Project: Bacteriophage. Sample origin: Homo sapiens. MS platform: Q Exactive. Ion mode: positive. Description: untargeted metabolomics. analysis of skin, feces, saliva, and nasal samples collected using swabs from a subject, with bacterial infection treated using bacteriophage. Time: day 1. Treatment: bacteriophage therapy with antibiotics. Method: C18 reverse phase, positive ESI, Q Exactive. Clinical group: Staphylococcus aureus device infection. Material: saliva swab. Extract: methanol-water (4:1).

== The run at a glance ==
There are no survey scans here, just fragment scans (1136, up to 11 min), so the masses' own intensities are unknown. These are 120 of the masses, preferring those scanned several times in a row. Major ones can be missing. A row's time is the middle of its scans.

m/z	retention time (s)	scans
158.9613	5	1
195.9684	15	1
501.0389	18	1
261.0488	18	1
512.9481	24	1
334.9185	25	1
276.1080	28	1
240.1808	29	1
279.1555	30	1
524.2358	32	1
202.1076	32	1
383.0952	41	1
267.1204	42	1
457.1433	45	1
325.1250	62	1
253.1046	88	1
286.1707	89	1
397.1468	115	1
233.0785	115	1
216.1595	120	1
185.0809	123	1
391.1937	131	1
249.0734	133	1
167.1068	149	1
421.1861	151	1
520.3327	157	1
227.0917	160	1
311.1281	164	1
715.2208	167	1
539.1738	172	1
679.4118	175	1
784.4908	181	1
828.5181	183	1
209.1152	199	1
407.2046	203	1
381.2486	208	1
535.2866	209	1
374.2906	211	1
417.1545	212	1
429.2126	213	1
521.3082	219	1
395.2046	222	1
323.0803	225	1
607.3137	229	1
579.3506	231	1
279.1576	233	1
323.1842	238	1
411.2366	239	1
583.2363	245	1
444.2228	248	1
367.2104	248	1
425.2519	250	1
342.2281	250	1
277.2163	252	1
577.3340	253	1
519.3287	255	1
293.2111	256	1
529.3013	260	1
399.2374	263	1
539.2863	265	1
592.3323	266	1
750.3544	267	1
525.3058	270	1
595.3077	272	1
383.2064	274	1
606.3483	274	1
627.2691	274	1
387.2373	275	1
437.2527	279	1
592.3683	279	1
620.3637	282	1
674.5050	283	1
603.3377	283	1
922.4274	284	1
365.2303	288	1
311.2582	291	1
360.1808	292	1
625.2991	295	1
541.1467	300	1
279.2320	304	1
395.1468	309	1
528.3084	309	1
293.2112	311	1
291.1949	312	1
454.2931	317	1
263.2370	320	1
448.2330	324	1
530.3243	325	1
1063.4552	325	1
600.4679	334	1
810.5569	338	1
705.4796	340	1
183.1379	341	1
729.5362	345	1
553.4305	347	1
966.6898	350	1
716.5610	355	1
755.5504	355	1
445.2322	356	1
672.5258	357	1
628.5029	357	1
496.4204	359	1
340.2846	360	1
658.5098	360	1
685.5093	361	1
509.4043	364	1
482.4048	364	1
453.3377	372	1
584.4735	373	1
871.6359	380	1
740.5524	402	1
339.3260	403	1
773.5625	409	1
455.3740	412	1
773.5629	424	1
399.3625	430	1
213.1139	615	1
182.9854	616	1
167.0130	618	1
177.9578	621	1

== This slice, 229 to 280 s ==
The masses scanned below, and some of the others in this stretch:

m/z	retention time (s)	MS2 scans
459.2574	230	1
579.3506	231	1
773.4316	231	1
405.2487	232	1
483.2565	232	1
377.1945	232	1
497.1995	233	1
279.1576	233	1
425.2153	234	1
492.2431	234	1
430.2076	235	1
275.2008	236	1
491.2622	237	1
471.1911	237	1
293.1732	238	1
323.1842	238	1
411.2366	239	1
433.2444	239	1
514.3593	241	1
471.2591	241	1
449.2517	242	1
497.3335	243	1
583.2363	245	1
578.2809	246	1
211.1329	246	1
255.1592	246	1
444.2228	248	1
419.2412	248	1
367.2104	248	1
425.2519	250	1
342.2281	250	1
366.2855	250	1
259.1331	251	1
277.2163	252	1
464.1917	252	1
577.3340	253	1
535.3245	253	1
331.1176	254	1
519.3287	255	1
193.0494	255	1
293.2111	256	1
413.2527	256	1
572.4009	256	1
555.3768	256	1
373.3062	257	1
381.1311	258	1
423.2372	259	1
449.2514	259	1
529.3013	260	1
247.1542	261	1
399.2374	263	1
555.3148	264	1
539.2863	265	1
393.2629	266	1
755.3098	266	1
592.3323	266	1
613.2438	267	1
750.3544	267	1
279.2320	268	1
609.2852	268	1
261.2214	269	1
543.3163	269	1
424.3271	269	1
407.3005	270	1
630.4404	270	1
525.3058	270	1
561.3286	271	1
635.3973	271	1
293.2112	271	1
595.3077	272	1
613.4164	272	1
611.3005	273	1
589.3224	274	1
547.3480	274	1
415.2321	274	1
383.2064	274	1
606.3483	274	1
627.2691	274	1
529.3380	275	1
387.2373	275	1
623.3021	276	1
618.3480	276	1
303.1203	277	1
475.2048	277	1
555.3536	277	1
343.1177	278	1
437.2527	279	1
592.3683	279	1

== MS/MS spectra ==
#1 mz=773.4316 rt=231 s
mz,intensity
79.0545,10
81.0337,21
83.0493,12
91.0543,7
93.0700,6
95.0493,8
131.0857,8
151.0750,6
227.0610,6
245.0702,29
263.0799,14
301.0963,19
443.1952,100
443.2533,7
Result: By mass alone: 131.0857 C10H11+, 95.0493 C6H7O+, 93.0700 C7H9+, 91.0543 C7H7+, 83.0493 C5H7O+, 81.0337 C5H5O+, 79.0545 C6H7+.

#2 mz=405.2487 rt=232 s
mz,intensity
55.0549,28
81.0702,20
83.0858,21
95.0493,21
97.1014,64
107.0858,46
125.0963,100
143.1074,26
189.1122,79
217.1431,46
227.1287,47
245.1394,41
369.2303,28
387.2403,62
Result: Best ion formula, uncertain: C20H37O8+.
Fragment ions:
55.0549 C4H7+
81.0702 C6H9+
83.0858 C6H11+
95.0493 C6H7O+
97.1014 C7H13+
107.0858 C8H11+
125.0963 C8H13O+
143.1074 C8H15O2+
189.1122 C9H17O4+
217.1431 C11H21O4+
227.1287 C12H19O4+
245.1394 C12H21O5+

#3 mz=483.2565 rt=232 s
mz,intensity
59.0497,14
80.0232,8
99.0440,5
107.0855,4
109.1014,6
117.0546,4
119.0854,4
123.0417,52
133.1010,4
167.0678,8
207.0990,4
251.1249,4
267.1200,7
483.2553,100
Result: Best ion formula, uncertain: C23H40NaO9+. This ion alone may not settle the call.
Fragment ions:
59.0497 C3H7O+
99.0440 C5H7O2+
107.0855 C8H11+
109.1014 C8H13+
117.0546 C5H9O3+
119.0854 C9H11+
123.0417 C5H8NaO2+
133.1010 C10H13+
167.0678 C7H12NaO3+
207.0990 C10H16NaO3+
251.1249 C12H20NaO4+
267.1200 C12H20NaO5+
483.2553 C23H40NaO9+ precursor

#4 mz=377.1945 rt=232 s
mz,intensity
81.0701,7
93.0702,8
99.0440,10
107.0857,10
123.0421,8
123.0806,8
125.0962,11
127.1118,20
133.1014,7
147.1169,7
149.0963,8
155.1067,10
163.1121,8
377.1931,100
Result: [M+Na]+ of C19H30O6; a weak lead is CC(=O)OC1C(O)C(C)(O)C(C=CC(=O)O)C2(C)CCCC(C)(C)C12 or something close to it. A better scan would help confirm this.
Chance of each structure for C19H30O6 [M+Na]+:
CC(=O)OC1C(O)C(C)(O)C(C=CC(=O)O)C2(C)CCCC(C)(C)C12 0.40
not listed 0.60
Fragment ions:
81.0701 C6H9+
93.0702 C7H9+
99.0440 C5H7O2+
107.0857 C8H11+
123.0421 C5H8NaO2+
123.0806 C8H11O+
125.0962 C8H13O+
127.1118 C8H15O+
133.1014 C10H13+
147.1169 C11H15+
149.0963 C10H13O+
155.1067 C9H15O2+
163.1121 C11H15O+
377.1931 C19H30NaO6+ precursor

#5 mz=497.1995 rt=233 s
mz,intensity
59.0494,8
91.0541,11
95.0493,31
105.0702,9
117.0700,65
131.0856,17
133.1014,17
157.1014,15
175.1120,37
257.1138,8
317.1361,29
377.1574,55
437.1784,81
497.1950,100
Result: Tentative formulas, best first: C22H34NaO11+ 0.36. Mass differences fit C2H4O2 to 437.1784, C6H12O6 to 317.1361. By mass alone: 157.1014 C12H13+, 133.1014 C10H13+, 131.0856 C10H11+, 117.0700 C9H9+, 105.0702 C8H9+, 95.0493 C6H7O+, 91.0541 C7H7+, 59.0494 C3H7O+.

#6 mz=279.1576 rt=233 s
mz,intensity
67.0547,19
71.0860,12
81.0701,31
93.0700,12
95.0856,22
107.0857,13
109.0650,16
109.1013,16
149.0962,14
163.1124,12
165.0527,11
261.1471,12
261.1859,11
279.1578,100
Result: Tentative formulas, best first: C14H24NaO4+ 0.08. Mass differences fit H2O to 261.1471. By mass alone: 149.0962 C10H13O+, 109.1013 C8H13+, 109.0650 C7H9O+, 107.0857 C8H11+, 95.0856 C7H11+, 93.0700 C7H9+, 81.0701 C6H9+, 71.0860 C5H11+, 67.0547 C5H7+.

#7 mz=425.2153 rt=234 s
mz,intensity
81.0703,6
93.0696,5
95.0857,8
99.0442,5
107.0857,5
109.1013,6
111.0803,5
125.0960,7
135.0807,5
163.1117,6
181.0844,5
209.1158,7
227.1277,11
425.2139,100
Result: Ion C20H34NaO8+, likely [M+Na]+ of C20H34O8; structure open. A better scan would help confirm this.
Fragment ions:
81.0703 C6H9+
93.0696 C7H9+
95.0857 C7H11+
99.0442 C5H7O2+
107.0857 C8H11+
109.1013 C8H13+
111.0803 C7H11O+
125.0960 C8H13O+
135.0807 C9H11O+
163.1117 C11H15O+
181.0844 C8H14NaO3+
209.1158 C10H18NaO3+
227.1277 C12H19O4+
425.2139 C20H34NaO8+ precursor

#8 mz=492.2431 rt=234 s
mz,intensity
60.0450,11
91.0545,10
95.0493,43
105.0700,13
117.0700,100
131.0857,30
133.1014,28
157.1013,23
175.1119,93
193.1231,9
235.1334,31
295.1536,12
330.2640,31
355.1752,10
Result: Best ion formula, uncertain: C22H38NO11+.
Fragment ions:
91.0545 C7H7+
95.0493 C6H7O+
105.0700 C8H9+
117.0700 C9H9+
131.0857 C10H11+
133.1014 C10H13+
157.1013 C12H13+
175.1119 C12H15O+
193.1231 C12H17O2+
235.1334 C14H19O3+
295.1536 C16H23O5+
330.2640 C18H36NO4+
355.1752 C18H27O7+

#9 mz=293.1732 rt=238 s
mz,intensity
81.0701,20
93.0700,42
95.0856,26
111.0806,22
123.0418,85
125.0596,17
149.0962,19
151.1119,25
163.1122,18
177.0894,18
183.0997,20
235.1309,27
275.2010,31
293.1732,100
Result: Composition C15H26NaO4+; not identified further. May be an in-source fragment.
Fragment ions:
81.0701 C6H9+
93.0700 C7H9+
95.0856 C7H11+
111.0806 C7H11O+
123.0418 C5H8NaO2+
125.0596 C7H9O2+
149.0962 C10H13O+
151.1119 C10H15O+
163.1122 C11H15O+
177.0894 C9H14NaO2+
183.0997 C8H16NaO3+
235.1309 C12H20NaO3+ (loss of C3H6O)
293.1732 C15H26NaO4+ precursor

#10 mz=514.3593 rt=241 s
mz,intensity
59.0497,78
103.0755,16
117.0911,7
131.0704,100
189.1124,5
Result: Ion C24H52NO10+, likely [M+NH4]+ of C24H48O10; structure open.
Chance of each structure for C24H48O10 [M+NH4]+:
CC(O)COC(C)COC(C)COC(C)COC(C)COC(C)COC(C)COC(C)C(=O)O (in silico) 0.16
CC(O)COC(C)COC(C)COC(C)C(=O)OC(C)COC(C)COC(C)COC(C)CO 0.08
CC(O)COC(C)COC(C)COC(C)COC(C)COC(C)COC(C)COCCC(=O)O 0.04
not listed 0.72
Fragment ions:
59.0497 C3H7O+
103.0755 C5H11O2+
117.0911 C6H13O2+
131.0704 C6H11O3+
189.1124 C9H17O4+

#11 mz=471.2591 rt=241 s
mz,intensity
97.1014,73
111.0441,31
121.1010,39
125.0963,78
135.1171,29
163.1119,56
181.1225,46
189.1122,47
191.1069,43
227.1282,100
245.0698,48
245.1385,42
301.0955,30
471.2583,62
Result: Composition C24H39O9+; not identified further.
Fragment ions:
97.1014 C7H13+
111.0441 C6H7O2+
121.1010 C9H13+
125.0963 C8H13O+
135.1171 C10H15+
163.1119 C11H15O+
181.1225 C11H17O2+
189.1122 C9H17O4+
191.1069 C12H15O2+
227.1282 C12H19O4+
245.1385 C12H21O5+
471.2583 C24H39O9+ precursor

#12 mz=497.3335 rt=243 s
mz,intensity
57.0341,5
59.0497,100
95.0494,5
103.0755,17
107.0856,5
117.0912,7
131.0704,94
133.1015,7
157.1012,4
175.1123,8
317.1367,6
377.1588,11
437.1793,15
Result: Appears at about the same time as scan 10, and the two masses fit one molecule, C24H48O10, as [M+NH4]+ there and [M+H]+ here. That would make the ion C24H49O10+.
Chance of each structure for C24H48O10 [M+H]+:
CC(O)COC(C)COC(C)COC(C)COC(C)COC(C)COC(C)COC(C)C(=O)O (in silico) 0.13
CC(O)COC(C)COC(C)COC(C)C(=O)OC(C)COC(C)COC(C)COC(C)CO 0.04
CC(O)COC(C)COC(C)COC(C)COC(C)COC(C)COC(C)COCCC(=O)O 0.03
not listed 0.80
Fragment ions:
57.0341 C3H5O+
59.0497 C3H7O+
95.0494 C6H7O+
103.0755 C5H11O2+
107.0856 C8H11+
117.0912 C6H13O2+
131.0704 C6H11O3+
133.1015 C10H13+
157.1012 C12H13+
175.1123 C12H15O+

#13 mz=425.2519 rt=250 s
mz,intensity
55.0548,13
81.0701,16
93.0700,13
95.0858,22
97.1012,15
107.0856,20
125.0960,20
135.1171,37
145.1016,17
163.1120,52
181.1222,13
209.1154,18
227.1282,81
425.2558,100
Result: Ion C23H37O7+, likely [M+H]+ of C23H36O7; structure open.
Fragment ions:
55.0548 C4H7+
81.0701 C6H9+
93.0700 C7H9+
95.0858 C7H11+
97.1012 C7H13+
107.0856 C8H11+
125.0960 C8H13O+
135.1171 C10H15+
145.1016 C11H13+
163.1120 C11H15O+
181.1222 C11H17O2+
227.1282 C12H19O4+
425.2558 C23H37O7+ precursor

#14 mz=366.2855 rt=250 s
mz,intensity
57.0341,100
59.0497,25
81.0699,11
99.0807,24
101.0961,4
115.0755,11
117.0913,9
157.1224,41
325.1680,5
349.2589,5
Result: Ion C18H40NO6+, likely [M+NH4]+ of C18H36O6; structure open.
Chance of each structure for C18H36O6 [M+NH4]+:
C=CCOCC(C)OCC(C)OCC(C)OCC(C)OCC(C)O 0.38
C=CCOC(C)COC(C)COC(C)COC(C)COC(C)CO 0.17
CC1COC(C)COC(C)COC(C)COC(C)COC(C)CO1 0.16
not listed 0.29
Fragment ions:
57.0341 C3H5O+
59.0497 C3H7O+
81.0699 C6H9+
99.0807 C6H11O+
101.0961 C6H13O+
115.0755 C6H11O2+
117.0913 C6H13O2+
157.1224 C9H17O2+
349.2589 C18H37O6+ (loss of NH3)

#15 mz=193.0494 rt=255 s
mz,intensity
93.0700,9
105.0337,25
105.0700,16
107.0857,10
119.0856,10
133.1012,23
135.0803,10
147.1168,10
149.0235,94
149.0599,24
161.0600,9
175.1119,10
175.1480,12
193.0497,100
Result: Composition C10H9O4+; not identified further.
Chance of each structure:
4-[(2-hydroxyethoxy)carbonyl]benzoic acid, O=C(O)c1ccc(C(=O)OCCO)cc1 as [M+H-H2O]+ 0.14
3,6-dioxabicyclo[6.2.2]dodeca-1(10),8,11-triene-2,7-dione, O=C1OCCOC(=O)c2ccc1cc2 as [M+H]+ 0.07
not listed 0.79
Fragment ions:
93.0700 C7H9+ (loss of C3O4)
105.0337 C7H5O+ (loss of C3H4O3)
105.0700 C8H9+ (loss of C2O4)
149.0235 C8H5O3+ (loss of C2H4O)
149.0599 C9H9O2+ (loss of CO2)
193.0497 C10H9O4+ precursor

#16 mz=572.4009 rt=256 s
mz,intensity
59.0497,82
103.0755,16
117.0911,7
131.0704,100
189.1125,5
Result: Ion C27H58NO11+, likely [M+NH4]+ of C27H54O11; structure open.
Chance of each structure for C27H54O11 [M+NH4]+:
CC(O)COC(C)COC(C)COC(C)COC(C)COC(C)COC(C)COC(C)COC(C)C(=O)O (in silico) 0.10
CC(O)COC(C)COC(C)COC(C)C(=O)OC(C)COC(C)COC(C)COC(C)COC(C)CO 0.08
CC(O)COC(C)COC(C)COC(C)COC(C)COC(C)COC(C)COC(C)COCCC(=O)O 0.07
not listed 0.75
Fragment ions:
59.0497 C3H7O+
103.0755 C5H11O2+
117.0911 C6H13O2+
131.0704 C6H11O3+
189.1125 C9H17O4+

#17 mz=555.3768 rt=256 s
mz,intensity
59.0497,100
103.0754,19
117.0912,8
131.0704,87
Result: Tentative formulas, best first: C31H52N2NaO5+ 0.09. By mass alone: 131.0704 C6H11O3+, 117.0912 C6H13O2+, 103.0754 C5H11O2+, 59.0497 C3H7O+.

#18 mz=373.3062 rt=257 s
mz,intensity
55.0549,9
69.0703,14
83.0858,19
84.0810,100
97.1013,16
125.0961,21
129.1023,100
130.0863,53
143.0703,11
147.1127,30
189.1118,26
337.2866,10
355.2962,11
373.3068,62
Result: Ion C20H41N2O4+, likely [M+H]+ of C20H40N2O4; structure open. Class: Carboxylic acids and derivatives.
Chance of each structure for C20H40N2O4 [M+H]+:
3-hydroxytetradecanoyl lysine, CCCCCCCCCCCC(O)CC(=O)NC(CCCCN)C(=O)O (in silico) 0.12
not listed 0.88
Fragment ions:
55.0549 C4H7+
69.0703 C5H9+
83.0858 C6H11+
84.0810 C5H10N+
97.1013 C7H13+
125.0961 C8H13O+
129.1023 C6H13N2O+
130.0863 C6H12NO2+
143.0703 C7H11O3+
147.1127 C6H15N2O2+
189.1118 C9H17O4+
355.2962 C20H39N2O3+ (loss of H2O)
373.3068 C20H41N2O4+ precursor

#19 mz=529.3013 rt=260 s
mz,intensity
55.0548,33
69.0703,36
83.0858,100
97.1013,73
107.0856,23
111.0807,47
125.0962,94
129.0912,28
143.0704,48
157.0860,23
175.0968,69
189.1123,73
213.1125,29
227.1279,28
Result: Best ion formula, uncertain: C27H45O10+. This ion alone may not settle the call.
Fragment ions:
55.0548 C4H7+
69.0703 C5H9+
83.0858 C6H11+
97.1013 C7H13+
107.0856 C8H11+
111.0807 C7H11O+
125.0962 C8H13O+
129.0912 C7H13O2+
143.0704 C7H11O3+
157.0860 C8H13O3+
175.0968 C8H15O4+
189.1123 C9H17O4+
213.1125 C11H17O4+
227.1279 C12H19O4+

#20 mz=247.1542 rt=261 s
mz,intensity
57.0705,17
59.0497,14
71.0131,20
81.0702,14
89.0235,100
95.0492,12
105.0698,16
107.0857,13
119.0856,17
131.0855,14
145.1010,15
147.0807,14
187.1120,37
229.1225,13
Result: Ion C12H23O5+, likely [M+H]+ of C12H22O5; structure open.
Chance of each structure for C12H22O5 [M+H]+:
dibutyl (s)-malate, CCCCOC(=O)CC(O)C(=O)OCCCC 0.23
not listed 0.77
Fragment ions:
57.0705 C4H9+
59.0497 C3H7O+
71.0131 C3H3O2+
81.0702 C6H9+
89.0235 C3H5O3+
95.0492 C6H7O+
105.0698 C8H9+
107.0857 C8H11+
119.0856 C9H11+
131.0855 C10H11+
145.1010 C11H13+
147.0807 C10H11O+

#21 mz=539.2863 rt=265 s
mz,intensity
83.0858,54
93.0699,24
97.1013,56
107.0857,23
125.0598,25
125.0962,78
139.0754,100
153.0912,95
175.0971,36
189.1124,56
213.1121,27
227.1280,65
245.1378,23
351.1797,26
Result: Composition C28H43O10+; not identified further.
Fragment ions:
83.0858 C6H11+
93.0699 C7H9+
97.1013 C7H13+
107.0857 C8H11+
125.0598 C7H9O2+
125.0962 C8H13O+
139.0754 C8H11O2+
153.0912 C9H13O2+
175.0971 C8H15O4+
189.1124 C9H17O4+
213.1121 C11H17O4+
227.1280 C12H19O4+
245.1378 C12H21O5+
351.1797 C19H27O6+

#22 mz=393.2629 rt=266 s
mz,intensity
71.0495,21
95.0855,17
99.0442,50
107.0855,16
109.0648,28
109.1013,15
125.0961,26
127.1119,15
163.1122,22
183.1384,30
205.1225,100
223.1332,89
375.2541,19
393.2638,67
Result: Best ion formula, uncertain: C23H37O5+.
Fragment ions:
71.0495 C4H7O+
95.0855 C7H11+
99.0442 C5H7O2+
107.0855 C8H11+
109.0648 C7H9O+
109.1013 C8H13+
125.0961 C8H13O+
127.1119 C8H15O+
163.1122 C11H15O+
183.1384 C11H19O2+
205.1225 C13H17O2+
223.1332 C13H19O3+
375.2541 C23H35O4+ (loss of H2O)
393.2638 C23H37O5+ precursor

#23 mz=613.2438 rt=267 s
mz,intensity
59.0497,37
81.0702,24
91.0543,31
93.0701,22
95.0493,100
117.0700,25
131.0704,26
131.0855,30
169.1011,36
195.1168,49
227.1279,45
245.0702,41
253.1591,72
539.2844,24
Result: Tentative formulas, best first: C36H37O9+ 0.57. Top candidate: [M+H]+ of C36H36O9. If C36H37O9+: assigned ions: 253.1591 C18H21O+, 227.1279 C12H19O4+, 195.1168 C15H15+, 169.1011 C13H13+, 131.0855 C10H11+, 131.0704 C6H11O3+, 117.0700 C9H9+, 95.0493 C6H7O+, 93.0701 C7H9+, 91.0543 C7H7+, 81.0702 C6H9+, 59.0497 C3H7O+.

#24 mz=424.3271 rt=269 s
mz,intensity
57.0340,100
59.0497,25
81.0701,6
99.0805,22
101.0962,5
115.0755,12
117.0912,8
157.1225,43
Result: Tentatively C=CCOCC(C)OCC(C)OCC(C)OCC(C)OCC(C)OCC(C)O (C21H42O7, [M+NH4]+). Class: Organooxygen compounds.
Chance of each structure for C21H42O7 [M+NH4]+:
C=CCOCC(C)OCC(C)OCC(C)OCC(C)OCC(C)OCC(C)O 0.62
C=CCOC(C)COC(C)COC(C)COC(C)COC(C)COC(C)CO (in silico) 0.03
not listed 0.35
Fragment ions:
57.0340 C3H5O+
59.0497 C3H7O+
81.0701 C6H9+
99.0805 C6H11O+
101.0962 C6H13O+
115.0755 C6H11O2+
117.0912 C6H13O2+
157.1225 C9H17O2+

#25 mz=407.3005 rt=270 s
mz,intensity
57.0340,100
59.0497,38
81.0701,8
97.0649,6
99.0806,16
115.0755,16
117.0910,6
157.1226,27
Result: Elutes with scan 24, and together they fit one molecule, C21H42O7, as [M+NH4]+ there and [M+H]+ here. Tentatively C=CCOCC(C)OCC(C)OCC(C)OCC(C)OCC(C)OCC(C)O (C21H42O7, [M+H]+). Class: Organooxygen compounds.
Chance of each structure for C21H42O7 [M+H]+:
C=CCOCC(C)OCC(C)OCC(C)OCC(C)OCC(C)OCC(C)O 0.53
not listed 0.47
Fragment ions:
57.0340 C3H5O+
59.0497 C3H7O+
81.0701 C6H9+
97.0649 C6H9O+
99.0806 C6H11O+
115.0755 C6H11O2+
117.0910 C6H13O2+
157.1226 C9H17O2+

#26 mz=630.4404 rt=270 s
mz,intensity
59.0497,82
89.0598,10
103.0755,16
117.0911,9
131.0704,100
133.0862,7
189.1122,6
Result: Ion C30H64NO12+, likely [M+NH4]+ of C30H60O12; structure open.
Chance of each structure for C30H60O12 [M+NH4]+:
CC(O)COC(C)COC(C)COC(C)COC(C)COC(C)COC(C)COC(C)COC(C)COC(C)C(=O)O (in silico) 0.11
CC(O)COC(C)COC(C)COC(C)COC(C)COC(C)COC(C)COC(C)COC(C)COCCC(=O)O 0.04
not listed 0.85
Fragment ions:
59.0497 C3H7O+
89.0598 C4H9O2+
103.0755 C5H11O2+
117.0911 C6H13O2+
131.0704 C6H11O3+
133.0862 C6H13O3+
189.1122 C9H17O4+

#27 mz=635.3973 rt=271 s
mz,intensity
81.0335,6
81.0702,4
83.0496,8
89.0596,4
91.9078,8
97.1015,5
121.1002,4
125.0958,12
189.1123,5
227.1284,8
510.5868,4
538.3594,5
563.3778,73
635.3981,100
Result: Appears at about the same time as scan 26, and the two masses fit one molecule, C30H60O12, as [M+NH4]+ there and [M+Na]+ here. That would make the ion C30H60NaO12+.
Fragment ions:
81.0335 C5H5O+
81.0702 C6H9+
83.0496 C5H7O+
89.0596 C4H9O2+
97.1015 C7H13+
125.0958 C8H13O+
189.1123 C9H17O4+
227.1284 C12H19O4+
635.3981 C30H60NaO12+ precursor

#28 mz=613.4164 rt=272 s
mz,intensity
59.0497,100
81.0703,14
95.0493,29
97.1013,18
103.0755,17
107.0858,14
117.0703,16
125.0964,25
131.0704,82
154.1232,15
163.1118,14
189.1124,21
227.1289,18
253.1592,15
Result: Best ion formula, uncertain: C30H61O12+. This ion alone may not settle the call.
Fragment ions:
59.0497 C3H7O+
81.0703 C6H9+
95.0493 C6H7O+
97.1013 C7H13+
103.0755 C5H11O2+
107.0858 C8H11+
117.0703 C9H9+
125.0964 C8H13O+
131.0704 C6H11O3+
163.1118 C11H15O+
189.1124 C9H17O4+
227.1289 C12H19O4+
253.1592 C18H21O+

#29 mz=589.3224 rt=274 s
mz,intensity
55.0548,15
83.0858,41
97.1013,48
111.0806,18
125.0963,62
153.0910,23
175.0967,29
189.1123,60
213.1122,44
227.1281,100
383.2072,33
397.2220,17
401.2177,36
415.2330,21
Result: Composition C29H49O12+; not identified further. Class: Glycerolipids.
Fragment ions:
55.0548 C4H7+
83.0858 C6H11+
97.1013 C7H13+
111.0806 C7H11O+
125.0963 C8H13O+
153.0910 C9H13O2+
175.0967 C8H15O4+
189.1123 C9H17O4+
213.1122 C11H17O4+
227.1281 C12H19O4+
383.2072 C20H31O7+
397.2220 C21H33O7+
401.2177 C20H33O8+
415.2330 C21H35O8+

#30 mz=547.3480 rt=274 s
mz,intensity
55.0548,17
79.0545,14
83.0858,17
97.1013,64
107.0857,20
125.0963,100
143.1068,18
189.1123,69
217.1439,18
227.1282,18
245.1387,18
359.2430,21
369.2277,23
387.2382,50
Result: Ion C28H51O10+, likely [M+H]+ of C28H50O10; structure open.
Fragment ions:
55.0548 C4H7+
79.0545 C6H7+
83.0858 C6H11+
97.1013 C7H13+
107.0857 C8H11+
125.0963 C8H13O+
143.1068 C8H15O2+
189.1123 C9H17O4+
217.1439 C11H21O4+
227.1282 C12H19O4+
245.1387 C12H21O5+
359.2430 C19H35O6+
369.2277 C20H33O6+
387.2382 C20H35O7+

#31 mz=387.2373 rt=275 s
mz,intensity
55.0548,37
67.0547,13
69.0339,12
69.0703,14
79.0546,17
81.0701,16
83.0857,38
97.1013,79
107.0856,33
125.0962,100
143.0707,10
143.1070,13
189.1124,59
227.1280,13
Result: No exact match. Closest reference: Dibutyl nonanedioate, CCCCOC(=O)CCCCCCCC(=O)OCCCC ([M+H]+ 301.2373), shifted by +86.0004 (+C3H2O3). So [M+H]+ of C20H34O7. The scaffold is a hypothesis.
Fragment ions:
55.0548 C4H7+
67.0547 C5H7+
69.0339 C4H5O+
69.0703 C5H9+
79.0546 C6H7+
81.0701 C6H9+
83.0857 C6H11+
97.1013 C7H13+
107.0856 C8H11+
125.0962 C8H13O+
143.0707 C7H11O3+
143.1070 C8H15O2+

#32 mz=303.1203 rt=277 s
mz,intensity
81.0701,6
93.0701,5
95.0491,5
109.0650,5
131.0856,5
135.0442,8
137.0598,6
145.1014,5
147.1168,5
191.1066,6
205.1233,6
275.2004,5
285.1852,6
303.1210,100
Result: Ion C15H20NaO5+, likely [M+Na]+ of C15H20O5; structure open.
Fragment ions:
81.0701 C6H9+
93.0701 C7H9+
95.0491 C6H7O+
109.0650 C7H9O+
131.0856 C10H11+
135.0442 C8H7O2+
137.0598 C8H9O2+
145.1014 C11H13+
147.1168 C11H15+
191.1066 C12H15O2+
205.1233 C13H17O2+ (loss of C2H3NaO3)
303.1210 C15H20NaO5+ precursor

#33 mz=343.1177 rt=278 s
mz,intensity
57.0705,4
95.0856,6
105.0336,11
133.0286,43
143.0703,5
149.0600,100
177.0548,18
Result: Composition C19H19O6+; not identified further. Class: Benzene and substituted derivatives.
Fragment ions:
57.0705 C4H9+
95.0856 C7H11+
105.0336 C7H5O+
133.0286 C8H5O2+
143.0703 C7H11O3+
149.0600 C9H9O2+
177.0548 C10H9O3+

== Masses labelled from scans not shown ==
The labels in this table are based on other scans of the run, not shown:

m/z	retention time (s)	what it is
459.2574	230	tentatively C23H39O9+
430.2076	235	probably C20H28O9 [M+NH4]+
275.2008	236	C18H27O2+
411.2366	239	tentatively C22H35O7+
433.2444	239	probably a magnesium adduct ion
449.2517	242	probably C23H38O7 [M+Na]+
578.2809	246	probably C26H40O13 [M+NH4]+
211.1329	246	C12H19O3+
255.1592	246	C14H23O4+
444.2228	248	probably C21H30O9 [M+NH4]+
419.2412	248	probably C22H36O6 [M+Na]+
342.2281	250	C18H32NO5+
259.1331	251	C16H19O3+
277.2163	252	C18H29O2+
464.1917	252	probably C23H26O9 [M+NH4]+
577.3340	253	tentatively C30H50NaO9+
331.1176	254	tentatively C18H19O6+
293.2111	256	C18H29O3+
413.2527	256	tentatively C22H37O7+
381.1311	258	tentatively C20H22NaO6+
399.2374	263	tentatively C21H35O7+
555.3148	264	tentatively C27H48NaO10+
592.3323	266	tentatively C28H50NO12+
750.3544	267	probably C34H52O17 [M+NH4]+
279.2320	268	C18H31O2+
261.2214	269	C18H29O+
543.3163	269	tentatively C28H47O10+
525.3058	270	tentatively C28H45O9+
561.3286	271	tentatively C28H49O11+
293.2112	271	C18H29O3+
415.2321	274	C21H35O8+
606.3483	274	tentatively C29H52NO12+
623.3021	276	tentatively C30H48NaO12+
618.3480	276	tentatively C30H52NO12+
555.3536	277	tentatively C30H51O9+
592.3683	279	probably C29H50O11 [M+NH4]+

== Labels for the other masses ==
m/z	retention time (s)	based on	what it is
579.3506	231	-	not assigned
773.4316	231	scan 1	not assigned
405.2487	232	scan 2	tentatively C20H37O8+
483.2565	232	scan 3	tentatively C23H40NaO9+
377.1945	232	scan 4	tentatively CC(=O)OC1C(O)C(C)(O)C(C=CC(=O)O)C2(C)CCCC(C)(C)C12 or an isomer, C19H30O6 [M+Na]+
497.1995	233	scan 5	not assigned
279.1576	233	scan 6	not assigned
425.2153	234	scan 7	probably C20H34O8 [M+Na]+
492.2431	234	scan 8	tentatively C22H38NO11+
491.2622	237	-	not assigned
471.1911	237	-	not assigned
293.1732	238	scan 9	probably C15H26NaO4+
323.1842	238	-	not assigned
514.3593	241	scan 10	probably C24H48O10 [M+NH4]+
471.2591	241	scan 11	C24H39O9+
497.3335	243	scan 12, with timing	probably [M+H]+ of the molecule that gives 514.3593 (C24H48O10)
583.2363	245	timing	probably [M+Na]+ of the molecule that gives 578.2809 (C26H40O13)
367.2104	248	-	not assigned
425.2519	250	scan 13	probably C23H36O7 [M+H]+
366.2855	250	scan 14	probably C18H36O6 [M+NH4]+
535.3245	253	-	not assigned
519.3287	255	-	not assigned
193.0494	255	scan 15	C10H9O4+
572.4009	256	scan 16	probably C27H54O11 [M+NH4]+
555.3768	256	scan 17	not assigned
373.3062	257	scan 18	probably C20H40N2O4 [M+H]+
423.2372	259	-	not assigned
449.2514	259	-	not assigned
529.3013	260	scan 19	tentatively C27H45O10+
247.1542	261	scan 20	probably C12H22O5 [M+H]+
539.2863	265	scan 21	C28H43O10+
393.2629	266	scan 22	tentatively C23H37O5+
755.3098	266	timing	probably [M+Na]+ of the molecule that gives 750.3544 (C34H52O17)
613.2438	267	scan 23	not assigned
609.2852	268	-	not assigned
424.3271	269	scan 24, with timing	probably [M+NH4]+ of the molecule that gives 407.3005 (tentatively C=CCOCC(C)OCC(C)OCC(C)OCC(C)OCC(C)OCC(C)O), usually a lab contaminant
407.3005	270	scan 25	tentatively C=CCOCC(C)OCC(C)OCC(C)OCC(C)OCC(C)OCC(C)O, C21H42O7 [M+H]+, usually a lab contaminant
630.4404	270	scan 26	probably C30H60O12 [M+NH4]+
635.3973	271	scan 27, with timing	probably [M+Na]+ of the molecule that gives 630.4404 (C30H60O12)
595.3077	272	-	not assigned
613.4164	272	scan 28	tentatively C30H61O12+
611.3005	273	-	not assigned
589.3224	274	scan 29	C29H49O12+
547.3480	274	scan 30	probably C28H50O10 [M+H]+
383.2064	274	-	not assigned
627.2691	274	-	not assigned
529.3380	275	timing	probably [M+H-H2O]+ of the molecule that gives 547.3480 (C28H50O10)
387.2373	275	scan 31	probably C20H34O7 [M+H]+
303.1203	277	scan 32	probably C15H20O5 [M+Na]+
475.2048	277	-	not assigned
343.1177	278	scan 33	C19H19O6+
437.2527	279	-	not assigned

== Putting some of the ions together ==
- At 241 s, 2 masses probably come from one molecule, C24H48O10: 514.3593 [M+NH4]+ and 497.3335 [M+H]+.
- At 246 s, 2 masses probably come from one molecule, C26H40O13: 578.2809 [M+NH4]+ and 583.2363 [M+Na]+.
- At 267 s, 2 masses probably come from one molecule, C34H52O17: 750.3544 [M+NH4]+ and 755.3098 [M+Na]+.
- At 270 s, 2 masses probably come from one molecule, tentatively C=CCOCC(C)OCC(C)OCC(C)OCC(C)OCC(C)OCC(C)O (C21H42O7), usually a lab contaminant: 407.3005 [M+H]+ and 424.3271 [M+NH4]+.
- At 270 s, 2 masses probably come from one molecule, C30H60O12: 630.4404 [M+NH4]+ and 635.3973 [M+Na]+.
- At 274 s, 2 masses probably come from one molecule, C28H50O10: 547.3480 [M+H]+ and 529.3380 [M+H-H2O]+.